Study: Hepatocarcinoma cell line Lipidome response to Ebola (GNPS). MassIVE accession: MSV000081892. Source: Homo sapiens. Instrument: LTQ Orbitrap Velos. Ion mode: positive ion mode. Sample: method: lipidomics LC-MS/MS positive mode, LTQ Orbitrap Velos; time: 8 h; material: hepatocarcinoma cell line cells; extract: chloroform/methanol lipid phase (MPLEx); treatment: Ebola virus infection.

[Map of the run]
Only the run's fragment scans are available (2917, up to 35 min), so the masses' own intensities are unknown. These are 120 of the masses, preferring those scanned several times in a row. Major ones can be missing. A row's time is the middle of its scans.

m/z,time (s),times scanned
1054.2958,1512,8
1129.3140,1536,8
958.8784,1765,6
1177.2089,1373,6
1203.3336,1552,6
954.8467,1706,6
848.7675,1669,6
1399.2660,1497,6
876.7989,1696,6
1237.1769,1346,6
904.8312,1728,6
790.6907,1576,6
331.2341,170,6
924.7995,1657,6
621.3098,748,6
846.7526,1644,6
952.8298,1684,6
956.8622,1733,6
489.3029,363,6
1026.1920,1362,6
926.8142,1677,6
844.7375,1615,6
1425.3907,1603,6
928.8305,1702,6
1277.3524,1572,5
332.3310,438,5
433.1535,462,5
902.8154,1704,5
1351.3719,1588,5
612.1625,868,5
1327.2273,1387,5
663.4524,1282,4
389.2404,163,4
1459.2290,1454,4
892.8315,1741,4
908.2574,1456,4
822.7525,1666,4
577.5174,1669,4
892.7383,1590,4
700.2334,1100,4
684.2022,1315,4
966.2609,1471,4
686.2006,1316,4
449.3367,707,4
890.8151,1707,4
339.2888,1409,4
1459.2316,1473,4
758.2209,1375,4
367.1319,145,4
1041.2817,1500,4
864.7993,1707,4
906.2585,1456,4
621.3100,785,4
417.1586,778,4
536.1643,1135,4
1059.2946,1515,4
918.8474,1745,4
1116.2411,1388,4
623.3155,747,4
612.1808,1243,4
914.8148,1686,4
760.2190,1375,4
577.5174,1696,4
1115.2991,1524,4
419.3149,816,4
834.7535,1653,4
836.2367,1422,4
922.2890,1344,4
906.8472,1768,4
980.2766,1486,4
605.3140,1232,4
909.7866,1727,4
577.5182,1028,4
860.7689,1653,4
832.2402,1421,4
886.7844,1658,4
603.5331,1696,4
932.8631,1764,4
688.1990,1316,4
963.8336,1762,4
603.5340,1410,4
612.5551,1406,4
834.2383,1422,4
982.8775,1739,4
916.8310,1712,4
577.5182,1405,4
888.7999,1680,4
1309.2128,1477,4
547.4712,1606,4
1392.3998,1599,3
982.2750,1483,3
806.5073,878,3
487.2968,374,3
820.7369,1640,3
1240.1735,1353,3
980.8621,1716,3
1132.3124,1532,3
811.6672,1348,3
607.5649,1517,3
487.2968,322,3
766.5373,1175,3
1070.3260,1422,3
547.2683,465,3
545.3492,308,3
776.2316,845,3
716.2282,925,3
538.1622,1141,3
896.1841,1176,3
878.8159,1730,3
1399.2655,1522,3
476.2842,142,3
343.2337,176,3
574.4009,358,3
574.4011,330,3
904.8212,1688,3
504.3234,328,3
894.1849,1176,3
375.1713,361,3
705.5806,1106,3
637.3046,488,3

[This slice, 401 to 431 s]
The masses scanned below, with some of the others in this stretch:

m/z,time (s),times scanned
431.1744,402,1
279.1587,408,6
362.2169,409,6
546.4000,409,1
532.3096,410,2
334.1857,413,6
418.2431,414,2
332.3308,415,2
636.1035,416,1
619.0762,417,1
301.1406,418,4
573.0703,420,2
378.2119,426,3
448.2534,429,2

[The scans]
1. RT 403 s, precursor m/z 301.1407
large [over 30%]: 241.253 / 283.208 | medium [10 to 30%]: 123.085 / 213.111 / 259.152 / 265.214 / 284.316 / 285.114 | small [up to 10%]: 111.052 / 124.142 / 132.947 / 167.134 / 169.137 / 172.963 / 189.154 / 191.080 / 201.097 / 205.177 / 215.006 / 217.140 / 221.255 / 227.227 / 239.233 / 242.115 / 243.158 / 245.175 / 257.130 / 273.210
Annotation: Ion formula C16H22NaO4+; adduct and structure open. Another ion of the same compound would help confirm this. Much of the strong signal is not assigned to this ion.

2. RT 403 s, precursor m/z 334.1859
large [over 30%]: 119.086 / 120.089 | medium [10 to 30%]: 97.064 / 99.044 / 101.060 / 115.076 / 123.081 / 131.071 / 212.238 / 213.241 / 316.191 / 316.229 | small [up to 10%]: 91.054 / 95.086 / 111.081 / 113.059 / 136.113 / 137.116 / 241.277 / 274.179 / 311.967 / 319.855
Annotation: Tentative composition C15H28NO7+. This spectrum alone may not be enough to confirm it.
Peak assignments: 131.071 = C6H11O3+; 123.081 = C8H11O+; 119.086 = C9H11+; 115.076 = C6H11O2+; 113.059 = C6H9O2+; 111.081 = C7H11O+; 101.060 = C5H9O2+; 99.044 = C5H7O2+; 97.064 = C6H9O+; 95.086 = C7H11+; 91.054 = C7H7+

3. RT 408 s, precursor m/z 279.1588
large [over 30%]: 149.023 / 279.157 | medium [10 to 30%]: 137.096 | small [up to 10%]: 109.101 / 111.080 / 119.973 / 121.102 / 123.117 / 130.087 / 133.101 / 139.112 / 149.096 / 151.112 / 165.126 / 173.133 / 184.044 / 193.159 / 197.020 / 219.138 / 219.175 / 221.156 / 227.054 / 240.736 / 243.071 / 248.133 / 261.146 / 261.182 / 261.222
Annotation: Likely formula C16H22O4 ([M+H]+, ion C16H23O4+). Class: Benzene and substituted derivatives.
Peak assignments: 279.157 = C16H23O4+ (precursor); 193.159 = C13H21O+ loss of C3H2O3; 151.112 = C10H15O+; 149.023 = C8H5O3+; 137.096 = C9H13O+; 123.117 = C9H15+; 109.101 = C8H13+

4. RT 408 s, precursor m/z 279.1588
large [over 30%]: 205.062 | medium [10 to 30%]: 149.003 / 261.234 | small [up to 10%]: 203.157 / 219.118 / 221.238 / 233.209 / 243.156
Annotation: Ion formula C16H23O4+; adduct and structure open. A better scan would help confirm this. Much of the strong signal is not assigned to this ion.

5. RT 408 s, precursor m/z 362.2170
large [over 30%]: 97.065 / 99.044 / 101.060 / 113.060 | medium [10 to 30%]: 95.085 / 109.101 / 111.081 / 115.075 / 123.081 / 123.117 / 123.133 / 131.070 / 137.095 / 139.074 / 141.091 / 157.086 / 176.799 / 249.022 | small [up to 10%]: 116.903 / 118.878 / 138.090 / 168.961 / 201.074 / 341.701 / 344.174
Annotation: Likely formula C17H28O7 ([M+NH4]+, ion C17H32NO7+).
Peak assignments: 157.086 = C8H13O3+; 141.091 = C8H13O2+; 137.095 = C9H13O+; 131.070 = C6H11O3+; 123.117 = C9H15+; 123.081 = C8H11O+; 115.075 = C6H11O2+; 113.060 = C6H9O2+; 111.081 = C7H11O+; 109.101 = C8H13+; 101.060 = C5H9O2+; 99.044 = C5H7O2+; 97.065 = C6H9O+; 95.085 = C7H11+

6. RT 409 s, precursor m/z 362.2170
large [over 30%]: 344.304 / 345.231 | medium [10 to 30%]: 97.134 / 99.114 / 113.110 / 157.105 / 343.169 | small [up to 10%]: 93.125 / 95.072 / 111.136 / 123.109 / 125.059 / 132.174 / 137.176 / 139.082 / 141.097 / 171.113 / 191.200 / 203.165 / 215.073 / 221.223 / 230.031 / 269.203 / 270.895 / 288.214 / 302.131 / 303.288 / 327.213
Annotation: Ion formula C17H32NO7+; adduct and structure open. A better scan would help confirm this. Much of the strong signal is not assigned to this ion.

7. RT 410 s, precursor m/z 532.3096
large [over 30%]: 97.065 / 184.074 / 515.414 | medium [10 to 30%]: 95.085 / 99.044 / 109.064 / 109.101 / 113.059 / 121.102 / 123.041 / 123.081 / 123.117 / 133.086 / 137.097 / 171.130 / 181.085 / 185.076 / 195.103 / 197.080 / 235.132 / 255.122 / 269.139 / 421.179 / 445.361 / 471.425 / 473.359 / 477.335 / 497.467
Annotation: Fragments with one fitting formula: 133.086 C6H13O3+, 123.117 C9H15+, 123.081 C8H11O+, 109.101 C8H13+, 99.044 C5H7O2+, 97.065 C6H9O+, 95.085 C7H11+. Formula: undetermined. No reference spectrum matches.

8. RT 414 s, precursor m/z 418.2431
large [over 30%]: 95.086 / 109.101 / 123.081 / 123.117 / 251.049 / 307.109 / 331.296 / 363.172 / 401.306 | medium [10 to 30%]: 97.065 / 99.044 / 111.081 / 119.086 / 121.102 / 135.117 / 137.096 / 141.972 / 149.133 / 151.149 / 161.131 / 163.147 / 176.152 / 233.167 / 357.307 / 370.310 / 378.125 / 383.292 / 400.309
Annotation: Fragments with one fitting formula: 149.133 C11H17+, 137.096 C9H13O+, 135.117 C10H15+, 123.117 C9H15+, 123.081 C8H11O+, 121.102 C9H13+, 111.081 C7H11O+, 109.101 C8H13+, 99.044 C5H7O2+, 97.065 C6H9O+, 95.086 C7H11+. Formula: undetermined. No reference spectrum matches.

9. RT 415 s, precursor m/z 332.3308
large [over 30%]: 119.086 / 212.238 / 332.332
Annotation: [M]+ of C23H42N; probably dodecyl-[(4-ethylphenyl)methyl]-dimethylazanium, CCCCCCCCCCCC[N+](C)(C)Cc1ccc(CC)cc1 or a near isomer. Class: Benzene and substituted derivatives.
Peak assignments: 332.332 = C23H42N+ (precursor); 212.238 = C14H30N+; 119.086 = C9H11+

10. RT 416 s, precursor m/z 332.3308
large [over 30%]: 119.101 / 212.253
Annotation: Ion formula C23H42N+; adduct and structure open. A better scan would help confirm this. Much of the strong signal is not assigned to this ion.

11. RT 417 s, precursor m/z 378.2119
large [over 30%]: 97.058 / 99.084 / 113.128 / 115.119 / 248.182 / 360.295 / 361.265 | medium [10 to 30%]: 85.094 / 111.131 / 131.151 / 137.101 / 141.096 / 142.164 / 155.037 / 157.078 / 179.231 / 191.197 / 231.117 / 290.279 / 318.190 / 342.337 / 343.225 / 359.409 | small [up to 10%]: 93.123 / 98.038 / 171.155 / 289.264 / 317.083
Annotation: Tentative composition C17H32NO8+. A better scan would help confirm this. Much of the strong signal is not assigned to this ion.

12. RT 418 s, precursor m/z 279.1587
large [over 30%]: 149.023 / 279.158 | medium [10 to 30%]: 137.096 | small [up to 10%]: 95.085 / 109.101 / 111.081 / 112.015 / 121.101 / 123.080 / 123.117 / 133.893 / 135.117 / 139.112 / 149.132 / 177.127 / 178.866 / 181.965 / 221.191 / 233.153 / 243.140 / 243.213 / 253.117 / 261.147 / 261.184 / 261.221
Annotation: Likely formula C16H22O4 ([M+H]+, ion C16H23O4+). Class: Benzene and substituted derivatives.
Peak assignments: 279.158 = C16H23O4+ (precursor); 149.132 = C11H17+; 149.023 = C8H5O3+; 139.112 = C9H15O+; 137.096 = C9H13O+; 123.117 = C9H15+; 123.080 = C8H11O+; 109.101 = C8H13+

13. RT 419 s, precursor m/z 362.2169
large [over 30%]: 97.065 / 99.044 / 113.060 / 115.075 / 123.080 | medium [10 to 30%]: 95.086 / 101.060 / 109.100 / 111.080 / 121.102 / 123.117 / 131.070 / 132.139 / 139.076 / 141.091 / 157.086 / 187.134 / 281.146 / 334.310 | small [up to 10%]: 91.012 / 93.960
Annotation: Likely formula C17H28O7 ([M+NH4]+, ion C17H32NO7+).
Peak assignments: 187.134 = C10H19O3+; 157.086 = C8H13O3+; 141.091 = C8H13O2+; 139.076 = C8H11O2+; 131.070 = C6H11O3+; 123.117 = C9H15+; 123.080 = C8H11O+; 121.102 = C9H13+; 115.075 = C6H11O2+; 113.060 = C6H9O2+; 111.080 = C7H11O+; 109.100 = C8H13+; 101.060 = C5H9O2+; 99.044 = C5H7O2+; 97.065 = C6H9O+; 95.086 = C7H11+

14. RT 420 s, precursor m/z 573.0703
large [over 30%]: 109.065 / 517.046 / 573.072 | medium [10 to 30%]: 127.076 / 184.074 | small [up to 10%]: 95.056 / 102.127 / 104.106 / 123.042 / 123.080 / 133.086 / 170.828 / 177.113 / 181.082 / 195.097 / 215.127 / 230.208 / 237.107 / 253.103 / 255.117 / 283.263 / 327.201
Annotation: Fragments with one fitting formula: 133.086 C6H13O3+, 127.076 C7H11O2+, 109.065 C7H9O+. Formula: undetermined. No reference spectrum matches.

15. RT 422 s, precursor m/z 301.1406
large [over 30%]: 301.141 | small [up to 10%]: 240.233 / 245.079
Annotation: Likely formula C16H22O4 ([M+Na]+, ion C16H22NaO4+). A better scan would help confirm this.
Chance of each structure for C16H22O4 [M+Na]+: Dibutyl phthalate, CCCCOC(=O)c1ccccc1C(=O)OCCCC: 0.26; other: 0.74
Peak assignments: 301.141 = C16H22NaO4+ (precursor); 245.079 = C12H14NaO4+ loss of C4H8

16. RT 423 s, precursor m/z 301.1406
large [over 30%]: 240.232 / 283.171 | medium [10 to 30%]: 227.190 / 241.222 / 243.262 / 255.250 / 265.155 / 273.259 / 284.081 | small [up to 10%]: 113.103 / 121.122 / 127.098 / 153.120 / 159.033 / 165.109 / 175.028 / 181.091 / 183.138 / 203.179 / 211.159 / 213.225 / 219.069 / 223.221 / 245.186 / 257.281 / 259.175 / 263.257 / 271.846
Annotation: Ion formula C16H22NaO4+; adduct and structure open. Another ion of the same compound would help confirm this. Much of the strong signal is not assigned to this ion.

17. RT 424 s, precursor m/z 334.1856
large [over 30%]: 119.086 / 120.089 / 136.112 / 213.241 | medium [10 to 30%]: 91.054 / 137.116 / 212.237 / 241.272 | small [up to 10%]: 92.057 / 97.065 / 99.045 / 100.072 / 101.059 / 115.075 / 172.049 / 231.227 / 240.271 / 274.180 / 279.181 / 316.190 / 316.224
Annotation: Fragments with one fitting formula: 136.112 C9H14N+, 119.086 C9H11+, 91.054 C7H7+. Formula: undetermined. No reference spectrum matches.

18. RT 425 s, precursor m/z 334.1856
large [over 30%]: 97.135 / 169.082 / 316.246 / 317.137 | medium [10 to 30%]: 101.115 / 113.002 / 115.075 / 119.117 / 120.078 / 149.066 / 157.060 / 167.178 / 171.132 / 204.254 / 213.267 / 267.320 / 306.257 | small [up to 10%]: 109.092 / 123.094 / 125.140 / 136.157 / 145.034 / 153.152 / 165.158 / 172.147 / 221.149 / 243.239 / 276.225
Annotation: Fragments with one fitting formula: 157.060 C6H9N2O3+, 119.117 C5H15N2O+. Formula: undetermined. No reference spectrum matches.

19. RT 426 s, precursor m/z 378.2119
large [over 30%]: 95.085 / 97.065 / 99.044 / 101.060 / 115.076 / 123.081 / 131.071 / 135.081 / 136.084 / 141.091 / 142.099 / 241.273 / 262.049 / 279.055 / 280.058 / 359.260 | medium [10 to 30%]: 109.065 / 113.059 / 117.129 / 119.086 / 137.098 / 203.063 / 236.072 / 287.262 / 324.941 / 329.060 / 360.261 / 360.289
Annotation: Tentative composition C17H32NO8+. This spectrum alone may not be enough to confirm it.
Peak assignments: 141.091 = C8H13O2+; 135.081 = C9H11O+; 131.071 = C6H11O3+; 123.081 = C8H11O+; 119.086 = C9H11+; 115.076 = C6H11O2+; 113.059 = C6H9O2+; 109.065 = C7H9O+; 101.060 = C5H9O2+; 99.044 = C5H7O2+; 97.065 = C6H9O+; 95.085 = C7H11+

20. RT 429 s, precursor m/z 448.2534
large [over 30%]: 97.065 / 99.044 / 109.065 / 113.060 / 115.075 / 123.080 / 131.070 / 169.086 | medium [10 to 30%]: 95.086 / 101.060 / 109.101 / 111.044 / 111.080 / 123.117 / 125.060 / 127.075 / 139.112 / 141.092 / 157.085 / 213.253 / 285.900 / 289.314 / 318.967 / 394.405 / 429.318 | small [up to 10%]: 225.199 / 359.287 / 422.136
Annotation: Tentative composition C21H38NO9+.
Peak assignments: 169.086 = C9H13O3+; 157.085 = C8H13O3+; 141.092 = C8H13O2+; 139.112 = C9H15O+; 131.070 = C6H11O3+; 127.075 = C7H11O2+; 125.060 = C7H9O2+; 123.117 = C9H15+; 123.080 = C8H11O+; 115.075 = C6H11O2+; 113.060 = C6H9O2+; 111.080 = C7H11O+; 111.044 = C6H7O2+; 109.101 = C8H13+; 109.065 = C7H9O+; 101.060 = C5H9O2+; 99.044 = C5H7O2+; 97.065 = C6H9O+; 95.086 = C7H11+

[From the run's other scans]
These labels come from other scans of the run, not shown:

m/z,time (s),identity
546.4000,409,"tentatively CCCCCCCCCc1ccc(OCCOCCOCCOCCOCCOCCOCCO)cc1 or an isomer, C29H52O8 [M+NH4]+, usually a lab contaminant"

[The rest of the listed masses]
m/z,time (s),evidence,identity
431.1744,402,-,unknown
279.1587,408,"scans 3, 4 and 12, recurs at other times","probably C16H22O4 [M+H]+ (perhaps background, or a peak's tail)"
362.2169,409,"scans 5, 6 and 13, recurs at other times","probably C17H28O7 [M+NH4]+ (perhaps background, or a peak's tail)"
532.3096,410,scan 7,unknown
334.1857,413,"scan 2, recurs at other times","tentatively C15H28NO7+ (perhaps background, or a peak's tail)"
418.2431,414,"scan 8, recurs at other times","unknown (perhaps background, or a peak's tail)"
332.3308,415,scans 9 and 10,"likely dodecyl-[(4-ethylphenyl)methyl]-dimethylazanium or an isomer, C23H42N [M]+, usually a lab contaminant"
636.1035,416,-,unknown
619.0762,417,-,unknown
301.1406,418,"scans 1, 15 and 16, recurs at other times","probably C16H22O4 [M+Na]+ (perhaps background, or a peak's tail)"
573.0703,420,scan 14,unknown
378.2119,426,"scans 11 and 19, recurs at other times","tentatively C17H32NO8+ (the spectrum may be mixed) (perhaps background, or a peak's tail)"
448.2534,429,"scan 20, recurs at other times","tentatively C21H38NO9+ (perhaps background, or a peak's tail)"